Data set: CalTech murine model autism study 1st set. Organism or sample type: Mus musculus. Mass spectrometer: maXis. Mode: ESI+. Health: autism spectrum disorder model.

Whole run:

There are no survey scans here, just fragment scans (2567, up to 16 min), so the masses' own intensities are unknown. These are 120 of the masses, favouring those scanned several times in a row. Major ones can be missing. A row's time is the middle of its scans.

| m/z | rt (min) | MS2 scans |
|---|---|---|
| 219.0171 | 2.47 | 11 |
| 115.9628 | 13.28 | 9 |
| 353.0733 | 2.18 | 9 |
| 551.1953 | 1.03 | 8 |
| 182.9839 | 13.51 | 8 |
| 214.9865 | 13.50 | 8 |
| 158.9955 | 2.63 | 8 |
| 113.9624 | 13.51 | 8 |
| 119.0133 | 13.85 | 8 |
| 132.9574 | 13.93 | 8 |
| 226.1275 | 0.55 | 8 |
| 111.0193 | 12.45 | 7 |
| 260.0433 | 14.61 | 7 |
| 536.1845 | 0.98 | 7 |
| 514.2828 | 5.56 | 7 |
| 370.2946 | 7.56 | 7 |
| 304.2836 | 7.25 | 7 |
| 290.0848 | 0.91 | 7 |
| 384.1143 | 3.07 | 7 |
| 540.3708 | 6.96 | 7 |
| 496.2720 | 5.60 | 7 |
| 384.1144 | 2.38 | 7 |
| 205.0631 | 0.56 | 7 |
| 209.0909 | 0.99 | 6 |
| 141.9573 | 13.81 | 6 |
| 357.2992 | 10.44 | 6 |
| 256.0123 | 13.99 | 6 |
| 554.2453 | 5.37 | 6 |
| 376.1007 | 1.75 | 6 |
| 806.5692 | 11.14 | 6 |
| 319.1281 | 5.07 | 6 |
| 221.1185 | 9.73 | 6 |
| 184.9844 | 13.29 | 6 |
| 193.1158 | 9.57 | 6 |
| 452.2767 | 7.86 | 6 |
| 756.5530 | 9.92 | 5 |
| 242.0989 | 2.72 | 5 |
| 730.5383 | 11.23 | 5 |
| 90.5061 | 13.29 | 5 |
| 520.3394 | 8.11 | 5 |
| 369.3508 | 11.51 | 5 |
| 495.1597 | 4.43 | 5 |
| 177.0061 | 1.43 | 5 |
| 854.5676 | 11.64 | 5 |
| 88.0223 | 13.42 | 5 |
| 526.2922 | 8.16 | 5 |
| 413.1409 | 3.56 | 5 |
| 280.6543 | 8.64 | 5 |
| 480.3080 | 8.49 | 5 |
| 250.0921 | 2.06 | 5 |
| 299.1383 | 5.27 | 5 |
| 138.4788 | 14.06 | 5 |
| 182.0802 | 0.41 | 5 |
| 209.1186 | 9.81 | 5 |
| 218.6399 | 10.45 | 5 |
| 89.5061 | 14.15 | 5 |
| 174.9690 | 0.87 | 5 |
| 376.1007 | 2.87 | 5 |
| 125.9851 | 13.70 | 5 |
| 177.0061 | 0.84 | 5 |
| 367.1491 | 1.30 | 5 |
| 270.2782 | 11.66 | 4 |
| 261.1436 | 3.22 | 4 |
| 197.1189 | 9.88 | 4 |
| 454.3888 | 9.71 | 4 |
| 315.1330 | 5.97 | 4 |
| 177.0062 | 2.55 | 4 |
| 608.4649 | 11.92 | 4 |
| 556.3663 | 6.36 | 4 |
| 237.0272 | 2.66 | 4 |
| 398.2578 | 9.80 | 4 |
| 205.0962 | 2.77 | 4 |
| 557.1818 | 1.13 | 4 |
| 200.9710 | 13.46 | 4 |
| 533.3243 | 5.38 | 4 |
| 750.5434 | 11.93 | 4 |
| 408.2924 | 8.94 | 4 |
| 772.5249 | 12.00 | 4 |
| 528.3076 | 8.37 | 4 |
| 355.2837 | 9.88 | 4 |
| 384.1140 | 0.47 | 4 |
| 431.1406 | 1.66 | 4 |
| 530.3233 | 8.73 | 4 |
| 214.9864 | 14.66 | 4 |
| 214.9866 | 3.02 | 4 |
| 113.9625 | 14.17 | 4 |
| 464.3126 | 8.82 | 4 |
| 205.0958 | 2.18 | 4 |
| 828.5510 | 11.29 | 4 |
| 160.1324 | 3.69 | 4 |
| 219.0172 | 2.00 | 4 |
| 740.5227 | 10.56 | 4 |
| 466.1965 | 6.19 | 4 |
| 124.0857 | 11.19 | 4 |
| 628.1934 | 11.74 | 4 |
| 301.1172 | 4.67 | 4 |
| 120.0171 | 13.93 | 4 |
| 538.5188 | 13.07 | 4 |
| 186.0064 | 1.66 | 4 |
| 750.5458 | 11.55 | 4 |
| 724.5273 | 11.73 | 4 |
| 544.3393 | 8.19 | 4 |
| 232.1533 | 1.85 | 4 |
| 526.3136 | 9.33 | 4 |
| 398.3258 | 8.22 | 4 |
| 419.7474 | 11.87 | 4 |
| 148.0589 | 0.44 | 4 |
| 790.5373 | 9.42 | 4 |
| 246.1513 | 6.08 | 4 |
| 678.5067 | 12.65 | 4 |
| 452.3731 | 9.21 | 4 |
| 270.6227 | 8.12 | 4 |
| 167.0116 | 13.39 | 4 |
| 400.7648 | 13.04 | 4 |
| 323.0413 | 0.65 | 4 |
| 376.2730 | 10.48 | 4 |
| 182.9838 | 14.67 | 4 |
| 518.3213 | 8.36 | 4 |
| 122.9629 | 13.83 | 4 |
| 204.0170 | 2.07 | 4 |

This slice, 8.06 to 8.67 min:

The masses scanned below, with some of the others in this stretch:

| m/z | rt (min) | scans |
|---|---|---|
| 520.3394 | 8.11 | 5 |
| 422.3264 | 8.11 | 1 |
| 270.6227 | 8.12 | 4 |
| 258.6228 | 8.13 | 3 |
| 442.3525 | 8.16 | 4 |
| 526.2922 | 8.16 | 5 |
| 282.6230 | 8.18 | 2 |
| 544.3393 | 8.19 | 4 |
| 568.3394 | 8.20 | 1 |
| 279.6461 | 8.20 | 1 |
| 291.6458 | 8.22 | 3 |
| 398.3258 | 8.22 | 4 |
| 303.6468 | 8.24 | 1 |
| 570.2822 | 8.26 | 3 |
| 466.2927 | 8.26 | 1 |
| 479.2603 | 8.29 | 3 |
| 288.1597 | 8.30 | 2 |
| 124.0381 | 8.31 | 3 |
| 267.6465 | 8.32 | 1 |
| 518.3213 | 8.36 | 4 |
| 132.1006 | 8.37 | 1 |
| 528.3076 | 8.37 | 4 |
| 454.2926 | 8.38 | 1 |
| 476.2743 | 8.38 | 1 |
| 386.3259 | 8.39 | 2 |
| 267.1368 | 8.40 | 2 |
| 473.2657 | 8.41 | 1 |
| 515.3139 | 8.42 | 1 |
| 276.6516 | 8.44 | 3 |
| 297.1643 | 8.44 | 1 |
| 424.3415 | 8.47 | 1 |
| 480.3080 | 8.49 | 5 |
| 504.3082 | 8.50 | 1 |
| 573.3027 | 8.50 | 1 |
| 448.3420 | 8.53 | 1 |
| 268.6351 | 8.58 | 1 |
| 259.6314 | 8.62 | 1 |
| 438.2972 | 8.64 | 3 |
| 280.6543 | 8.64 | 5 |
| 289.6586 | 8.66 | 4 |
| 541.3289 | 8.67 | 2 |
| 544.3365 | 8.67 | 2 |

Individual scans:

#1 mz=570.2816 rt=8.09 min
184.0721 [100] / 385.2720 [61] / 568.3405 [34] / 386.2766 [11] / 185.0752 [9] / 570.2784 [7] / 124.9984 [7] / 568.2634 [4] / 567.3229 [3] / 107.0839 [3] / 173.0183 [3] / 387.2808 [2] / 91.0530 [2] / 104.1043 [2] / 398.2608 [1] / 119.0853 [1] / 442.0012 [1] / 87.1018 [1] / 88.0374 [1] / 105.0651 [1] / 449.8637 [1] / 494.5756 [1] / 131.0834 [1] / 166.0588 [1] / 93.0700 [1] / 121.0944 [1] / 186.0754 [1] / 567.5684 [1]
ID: Ion C28H45NO9P+, likely [M+H]+ of C28H44NO9P; structure open. Confidence 0.84.
Annotated peaks: 124.9984 C2H6O4P+ | 184.0721 C5H15NO4P+ | 385.2720 C25H37O3+ loss of C3H8NO6P | 570.2784 C28H45NO9P+ (precursor)

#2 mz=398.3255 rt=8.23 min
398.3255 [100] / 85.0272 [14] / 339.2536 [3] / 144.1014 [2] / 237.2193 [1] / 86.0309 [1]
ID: Level 3: CAR 16:1 | C23H43NO4 | [M+H]+. The chain is known only by its carbons and double bonds.
Annotated peaks: 85.0272 C4H5O2+ | 144.1014 C7H14NO2+ | 237.2193 C16H29O+ loss of C7H15NO3 | 398.3255 C23H44NO4+ (precursor)

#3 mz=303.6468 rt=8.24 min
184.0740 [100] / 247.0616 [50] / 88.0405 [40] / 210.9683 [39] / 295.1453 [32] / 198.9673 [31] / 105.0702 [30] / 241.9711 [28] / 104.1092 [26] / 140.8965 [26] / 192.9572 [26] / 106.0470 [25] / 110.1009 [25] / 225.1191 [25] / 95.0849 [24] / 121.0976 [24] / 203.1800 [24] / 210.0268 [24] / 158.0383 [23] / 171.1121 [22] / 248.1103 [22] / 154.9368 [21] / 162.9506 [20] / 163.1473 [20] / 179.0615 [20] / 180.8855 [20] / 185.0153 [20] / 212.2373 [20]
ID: Small ions: 95.0849 C7H11+.

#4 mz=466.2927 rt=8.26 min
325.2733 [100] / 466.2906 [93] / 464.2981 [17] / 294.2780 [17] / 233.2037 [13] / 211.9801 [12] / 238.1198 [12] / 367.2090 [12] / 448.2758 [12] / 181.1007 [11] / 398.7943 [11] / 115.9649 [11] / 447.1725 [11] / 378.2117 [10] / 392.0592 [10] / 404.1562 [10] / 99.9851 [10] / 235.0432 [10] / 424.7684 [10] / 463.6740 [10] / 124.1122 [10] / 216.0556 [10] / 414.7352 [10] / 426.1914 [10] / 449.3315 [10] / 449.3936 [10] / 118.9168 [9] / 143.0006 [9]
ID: [M+H]+ of LPE 17:1, C22H44NO7P (rule-based lipid annotation). The chain is known only by its carbons and double bonds.
Annotated peaks: 115.9649 C3HO3P+• | 124.1122 C8H14N+ | 181.1007 C14H13+ | 294.2780 C19H36NO+ loss of C3H9O6P | 325.2733 C20H37O3+ loss of C2H8NO4P | 466.2906 C22H45NO7P+ (precursor)

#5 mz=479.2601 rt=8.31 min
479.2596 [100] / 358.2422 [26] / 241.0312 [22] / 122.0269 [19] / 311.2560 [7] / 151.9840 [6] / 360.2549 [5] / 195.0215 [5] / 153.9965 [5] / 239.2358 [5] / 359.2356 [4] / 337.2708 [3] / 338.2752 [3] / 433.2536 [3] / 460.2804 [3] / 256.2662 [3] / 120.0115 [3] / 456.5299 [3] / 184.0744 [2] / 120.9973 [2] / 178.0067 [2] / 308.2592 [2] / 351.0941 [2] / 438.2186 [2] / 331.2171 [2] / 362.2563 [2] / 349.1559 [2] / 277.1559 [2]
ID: [M+H]+ of C22H42N2O5S2; probably CCCCCCCCCCCCCCCC(=O)NC(CSSCC(N)C(=O)O)C(=O)O or a near isomer. Confidence 0.72. Class: Carboxylic acids and derivatives.
Annotated peaks: 120.0115 C3H6NO2S+ | 122.0269 C3H8NO2S+ | 239.2358 C16H31O+ | 277.1559 C12H25N2O3S+ | 311.2560 C19H35O3+ loss of C3H8N2O2S2 | 331.2171 C20H31N2S+ | 337.2708 C21H37O3+ loss of CH6N2O2S2 | 359.2356 C18H35N2O3S+ loss of C4H8O2S | 360.2549 C19H38NO3S+ loss of C3H5NO2S | 433.2536 C21H41N2O3S2+ loss of CH2O2 | 479.2596 C22H43N2O5S2+ (precursor)

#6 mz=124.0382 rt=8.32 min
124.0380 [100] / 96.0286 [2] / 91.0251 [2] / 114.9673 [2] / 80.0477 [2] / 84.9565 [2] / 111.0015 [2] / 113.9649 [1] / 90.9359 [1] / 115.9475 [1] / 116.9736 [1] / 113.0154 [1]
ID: Ion formula probably C6H6NO2+. This scan alone may not settle the call.

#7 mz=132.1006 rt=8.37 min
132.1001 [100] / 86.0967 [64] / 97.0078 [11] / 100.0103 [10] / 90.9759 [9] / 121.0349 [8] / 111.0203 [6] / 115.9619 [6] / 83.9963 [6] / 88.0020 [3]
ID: Ion formula probably C6H14NO2+. Confidence 0.71.
Ranked candidates for C6H13NO2 [M+H]+: Leucine, CC(C)CC(N)C(=O)O, p=0.30 | something else, p=0.70
Annotated peaks: 86.0967 C5H12N+ loss of CH2O2 | 132.1001 C6H14NO2+ (precursor)

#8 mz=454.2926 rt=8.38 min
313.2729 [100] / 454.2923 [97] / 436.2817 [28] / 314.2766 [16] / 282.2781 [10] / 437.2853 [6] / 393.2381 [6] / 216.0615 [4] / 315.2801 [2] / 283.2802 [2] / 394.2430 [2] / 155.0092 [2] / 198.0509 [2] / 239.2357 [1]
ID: Lipid: LPE 16:0 (C21H44NO7P, [M+H]+).
Annotated peaks: 216.0615 C5H15NO6P+ | 282.2781 C18H36NO+ loss of C3H9O6P | 313.2729 C19H37O3+ loss of C2H8NO4P | 393.2381 C19H38O6P+ loss of C2H7NO | 436.2817 C21H43NO6P+ loss of H2O | 454.2923 C21H45NO7P+ (precursor)

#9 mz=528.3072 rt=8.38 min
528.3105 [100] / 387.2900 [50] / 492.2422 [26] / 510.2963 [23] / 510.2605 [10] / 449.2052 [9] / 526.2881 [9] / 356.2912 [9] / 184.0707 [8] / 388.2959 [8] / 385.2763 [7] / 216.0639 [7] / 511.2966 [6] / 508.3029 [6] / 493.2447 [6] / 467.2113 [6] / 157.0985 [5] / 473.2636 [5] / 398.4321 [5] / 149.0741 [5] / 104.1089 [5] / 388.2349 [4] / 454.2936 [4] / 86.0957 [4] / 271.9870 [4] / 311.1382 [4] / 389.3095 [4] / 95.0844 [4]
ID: The ion is best explained as C27H47NO7P+.
Annotated peaks: 86.0957 C5H12N+ | 95.0844 C7H11+ | 216.0639 C12H10NO3+ | 311.1382 C16H24O4P+ | 356.2912 C24H38NO+ loss of C3H9O6P | 473.2636 C24H42O7P+ loss of C3H5N | 510.2963 C27H45NO6P+ loss of H2O | 528.3105 C27H47NO7P+ (precursor)

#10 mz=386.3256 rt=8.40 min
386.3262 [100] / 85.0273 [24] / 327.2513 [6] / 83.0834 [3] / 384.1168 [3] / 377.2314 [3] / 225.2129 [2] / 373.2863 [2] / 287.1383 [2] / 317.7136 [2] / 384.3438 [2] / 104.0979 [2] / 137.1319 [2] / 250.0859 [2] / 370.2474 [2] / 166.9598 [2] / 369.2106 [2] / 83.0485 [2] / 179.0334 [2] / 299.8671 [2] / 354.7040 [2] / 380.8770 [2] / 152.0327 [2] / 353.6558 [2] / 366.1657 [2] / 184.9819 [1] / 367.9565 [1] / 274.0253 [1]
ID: The ion is C22H44NO4+. Confidence 0.91.
Annotated peaks: 83.0485 C5H7O+ | 85.0273 C4H5O2+ | 137.1319 C10H17+ | 327.2513 C19H35O4+ loss of C3H9N | 386.3262 C22H44NO4+ (precursor)

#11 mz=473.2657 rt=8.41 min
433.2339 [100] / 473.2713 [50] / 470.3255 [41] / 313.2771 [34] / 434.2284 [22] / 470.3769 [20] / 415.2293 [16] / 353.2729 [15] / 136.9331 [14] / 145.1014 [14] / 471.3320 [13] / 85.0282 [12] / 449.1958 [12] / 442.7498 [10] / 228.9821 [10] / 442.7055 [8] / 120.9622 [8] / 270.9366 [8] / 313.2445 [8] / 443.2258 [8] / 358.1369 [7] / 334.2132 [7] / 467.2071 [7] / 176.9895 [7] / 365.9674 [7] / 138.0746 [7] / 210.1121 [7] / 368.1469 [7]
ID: Small ions: 145.1014 C11H13+, 85.0282 C4H5O2+.

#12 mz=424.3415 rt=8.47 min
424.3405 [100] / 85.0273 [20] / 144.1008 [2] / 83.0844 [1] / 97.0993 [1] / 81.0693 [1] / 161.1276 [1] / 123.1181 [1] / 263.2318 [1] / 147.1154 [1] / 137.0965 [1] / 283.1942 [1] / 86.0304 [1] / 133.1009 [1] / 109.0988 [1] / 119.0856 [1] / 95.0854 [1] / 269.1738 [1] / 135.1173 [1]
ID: The ion is C25H46NO4+. Confidence 1.00.
Annotated peaks: 81.0693 C6H9+ | 83.0844 C6H11+ | 85.0273 C4H5O2+ | 144.1008 C7H14NO2+ | 424.3405 C25H46NO4+ (precursor)

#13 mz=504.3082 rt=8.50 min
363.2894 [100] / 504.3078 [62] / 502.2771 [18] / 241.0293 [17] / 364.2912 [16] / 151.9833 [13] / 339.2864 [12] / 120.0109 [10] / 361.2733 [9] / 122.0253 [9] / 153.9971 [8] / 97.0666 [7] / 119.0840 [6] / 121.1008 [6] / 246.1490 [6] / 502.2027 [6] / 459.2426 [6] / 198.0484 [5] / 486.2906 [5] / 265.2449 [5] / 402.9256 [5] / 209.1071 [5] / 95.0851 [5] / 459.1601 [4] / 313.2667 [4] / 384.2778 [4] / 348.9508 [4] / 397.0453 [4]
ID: lysophosphatidylethanolamine; LPE 20:3; C25H46NO7P; [M+H]+.
Annotated peaks: 95.0851 C7H11+ | 119.0840 C9H11+ | 121.1008 C9H13+ | 246.1490 C15H20NO2+ | 339.2864 C21H39O3+ loss of C4H8NO4P | 361.2733 C23H37O3+ | 363.2894 C23H39O3+ loss of C2H8NO4P | 504.3078 C25H47NO7P+ (precursor)

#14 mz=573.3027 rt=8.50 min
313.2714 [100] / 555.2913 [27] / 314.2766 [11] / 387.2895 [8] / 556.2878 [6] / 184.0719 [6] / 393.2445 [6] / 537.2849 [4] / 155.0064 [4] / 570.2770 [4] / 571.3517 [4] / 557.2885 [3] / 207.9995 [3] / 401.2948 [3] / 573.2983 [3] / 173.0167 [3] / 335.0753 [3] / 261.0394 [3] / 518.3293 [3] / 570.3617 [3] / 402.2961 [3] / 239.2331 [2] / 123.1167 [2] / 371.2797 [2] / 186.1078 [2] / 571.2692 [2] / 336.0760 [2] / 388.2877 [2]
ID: Likely the lipid LPI 16:0 (C25H49O12P, [M+H]+). Confidence 0.88.
Annotated peaks: 313.2714 C19H37O3+ | 393.2445 C19H37O8+ loss of C6H13O4P | 555.2913 C25H48O11P+ loss of H2O | 573.2983 C25H50O12P+ (precursor)

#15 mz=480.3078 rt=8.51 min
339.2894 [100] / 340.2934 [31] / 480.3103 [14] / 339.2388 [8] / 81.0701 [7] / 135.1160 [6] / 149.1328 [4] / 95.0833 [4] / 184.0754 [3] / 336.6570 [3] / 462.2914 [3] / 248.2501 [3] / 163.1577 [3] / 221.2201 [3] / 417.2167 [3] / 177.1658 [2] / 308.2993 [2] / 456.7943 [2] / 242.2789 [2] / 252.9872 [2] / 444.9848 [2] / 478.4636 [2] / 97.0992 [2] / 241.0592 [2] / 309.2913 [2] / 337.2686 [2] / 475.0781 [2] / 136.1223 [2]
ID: Fragments are those of a lysophosphatidylethanolamine. Mass fits LPE 18:1, C23H46NO7P, as [M+H]+.
Annotated peaks: 81.0701 C6H9+ | 135.1160 C10H15+ | 339.2894 C21H39O3+ loss of C2H8NO4P | 480.3103 C23H47NO7P+ (precursor)

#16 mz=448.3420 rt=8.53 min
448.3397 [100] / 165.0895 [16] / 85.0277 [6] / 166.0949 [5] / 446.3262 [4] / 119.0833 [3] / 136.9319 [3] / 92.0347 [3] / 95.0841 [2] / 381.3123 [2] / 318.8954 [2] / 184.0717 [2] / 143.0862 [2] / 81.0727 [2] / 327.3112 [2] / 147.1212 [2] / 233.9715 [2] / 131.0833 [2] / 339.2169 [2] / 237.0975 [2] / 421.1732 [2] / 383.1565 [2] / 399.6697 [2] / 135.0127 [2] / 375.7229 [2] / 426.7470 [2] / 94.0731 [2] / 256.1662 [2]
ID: Ion formula probably C27H46NO4+.

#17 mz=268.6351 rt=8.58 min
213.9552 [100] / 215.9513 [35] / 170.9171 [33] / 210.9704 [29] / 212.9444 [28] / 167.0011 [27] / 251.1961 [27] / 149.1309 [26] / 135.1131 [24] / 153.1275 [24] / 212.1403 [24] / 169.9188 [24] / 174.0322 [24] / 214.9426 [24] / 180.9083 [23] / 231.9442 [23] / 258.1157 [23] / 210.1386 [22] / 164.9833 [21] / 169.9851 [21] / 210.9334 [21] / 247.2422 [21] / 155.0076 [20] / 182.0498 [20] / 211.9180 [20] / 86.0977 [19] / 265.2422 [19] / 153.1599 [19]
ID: No annotation.

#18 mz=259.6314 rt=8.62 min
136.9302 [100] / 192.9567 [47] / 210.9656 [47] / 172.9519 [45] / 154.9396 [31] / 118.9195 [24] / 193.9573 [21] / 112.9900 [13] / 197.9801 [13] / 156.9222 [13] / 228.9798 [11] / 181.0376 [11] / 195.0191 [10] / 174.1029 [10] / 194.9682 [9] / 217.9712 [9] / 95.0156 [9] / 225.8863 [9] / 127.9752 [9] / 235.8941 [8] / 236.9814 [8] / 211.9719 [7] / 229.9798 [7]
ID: Reads as inorganic or metal-containing ion. Confidence 0.80.

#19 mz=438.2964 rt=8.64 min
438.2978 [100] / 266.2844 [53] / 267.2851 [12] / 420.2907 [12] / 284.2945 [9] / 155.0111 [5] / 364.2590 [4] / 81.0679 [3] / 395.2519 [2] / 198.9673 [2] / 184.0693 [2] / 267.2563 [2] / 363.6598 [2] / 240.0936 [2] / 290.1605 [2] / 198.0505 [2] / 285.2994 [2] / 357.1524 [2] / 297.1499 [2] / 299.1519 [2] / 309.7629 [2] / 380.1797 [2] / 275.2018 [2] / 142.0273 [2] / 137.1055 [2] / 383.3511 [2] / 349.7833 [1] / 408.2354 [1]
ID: Ion C21H45NO6P+, likely [M+H]+ of C21H44NO6P; structure open. Confidence 0.93.
Annotated peaks: 266.2844 C18H36N+ loss of C3H9O6P | 284.2945 C18H38NO+ loss of C3H7O5P | 364.2590 C18H39NO4P+ loss of C3H6O2 | 395.2519 C19H40O6P+ loss of C2H5N | 438.2978 C21H45NO6P+ (precursor)

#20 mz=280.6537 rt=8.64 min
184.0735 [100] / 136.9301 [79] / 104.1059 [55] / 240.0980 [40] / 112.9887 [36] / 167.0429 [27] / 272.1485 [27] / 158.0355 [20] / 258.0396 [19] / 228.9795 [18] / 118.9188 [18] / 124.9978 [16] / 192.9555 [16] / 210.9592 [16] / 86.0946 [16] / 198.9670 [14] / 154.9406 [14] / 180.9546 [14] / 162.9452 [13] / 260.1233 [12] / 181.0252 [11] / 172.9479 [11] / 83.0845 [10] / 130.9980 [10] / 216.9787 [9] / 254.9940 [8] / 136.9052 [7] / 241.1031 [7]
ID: Reads as inorganic or metal-containing ion. This scan alone may not settle the call. Confidence 0.78.

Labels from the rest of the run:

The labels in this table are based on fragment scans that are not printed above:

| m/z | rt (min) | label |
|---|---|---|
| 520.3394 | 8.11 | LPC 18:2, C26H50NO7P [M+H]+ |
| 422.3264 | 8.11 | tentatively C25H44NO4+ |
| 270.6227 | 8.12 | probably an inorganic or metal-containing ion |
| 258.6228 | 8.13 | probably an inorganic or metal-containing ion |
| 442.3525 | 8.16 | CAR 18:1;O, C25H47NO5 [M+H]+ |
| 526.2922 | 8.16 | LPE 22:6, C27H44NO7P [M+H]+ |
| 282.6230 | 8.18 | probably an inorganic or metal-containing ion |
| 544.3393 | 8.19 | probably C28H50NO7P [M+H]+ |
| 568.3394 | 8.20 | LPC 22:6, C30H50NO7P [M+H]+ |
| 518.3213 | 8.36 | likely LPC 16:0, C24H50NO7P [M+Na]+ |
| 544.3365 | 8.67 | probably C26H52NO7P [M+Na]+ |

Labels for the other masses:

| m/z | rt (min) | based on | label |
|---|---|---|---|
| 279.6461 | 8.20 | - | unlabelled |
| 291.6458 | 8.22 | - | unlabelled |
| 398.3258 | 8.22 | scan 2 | CAR 16:1, C23H43NO4 [M+H]+ |
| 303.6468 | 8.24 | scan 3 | unlabelled |
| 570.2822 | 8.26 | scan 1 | probably C28H44NO9P [M+H]+ |
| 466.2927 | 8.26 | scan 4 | LPE 17:1, C22H44NO7P [M+H]+ |
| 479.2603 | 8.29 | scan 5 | likely CCCCCCCCCCCCCCCC(=O)NC(CSSCC(N)C(=O)O)C(=O)O or an isomer, C22H42N2O5S2 [M+H]+ |
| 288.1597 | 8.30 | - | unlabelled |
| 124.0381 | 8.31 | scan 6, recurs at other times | tentatively C6H6NO2+ (perhaps background, or a peak's tail) |
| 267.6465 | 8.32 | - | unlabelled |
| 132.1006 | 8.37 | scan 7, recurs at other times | tentatively C6H14NO2+ (perhaps background, or a peak's tail) |
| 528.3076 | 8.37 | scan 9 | C27H47NO7P+ |
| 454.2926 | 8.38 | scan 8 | LPE 16:0, C21H44NO7P [M+H]+ |
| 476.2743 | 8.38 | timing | probably [M+Na]+ of the molecule that gives 454.2926 (LPE 16:0) |
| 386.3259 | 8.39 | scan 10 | C22H44NO4+ |
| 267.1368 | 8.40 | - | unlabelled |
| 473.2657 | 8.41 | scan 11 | unlabelled |
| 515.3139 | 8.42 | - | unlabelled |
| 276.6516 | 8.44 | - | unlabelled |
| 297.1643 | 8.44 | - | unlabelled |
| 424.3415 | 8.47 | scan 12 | C25H46NO4+ |
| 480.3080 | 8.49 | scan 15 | LPE 18:1, C23H46NO7P [M+H]+ |
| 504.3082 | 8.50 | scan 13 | LPE 20:3, C25H46NO7P [M+H]+ |
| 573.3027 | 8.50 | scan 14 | likely LPI 16:0, C25H49O12P [M+H]+ |
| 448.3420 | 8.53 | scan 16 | tentatively C27H46NO4+ |
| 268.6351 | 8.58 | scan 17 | unlabelled |
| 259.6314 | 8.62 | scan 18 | probably an inorganic or metal-containing ion |
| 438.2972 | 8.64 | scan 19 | probably C21H44NO6P [M+H]+ |
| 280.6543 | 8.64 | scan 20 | probably an inorganic or metal-containing ion |
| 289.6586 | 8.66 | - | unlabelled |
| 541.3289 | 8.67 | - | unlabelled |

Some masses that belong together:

- At 8.38 min, 2 masses probably come from one molecule, LPE 16:0 (C21H44NO7P): 454.2926 [M+H]+ and 476.2743 [M+Na]+.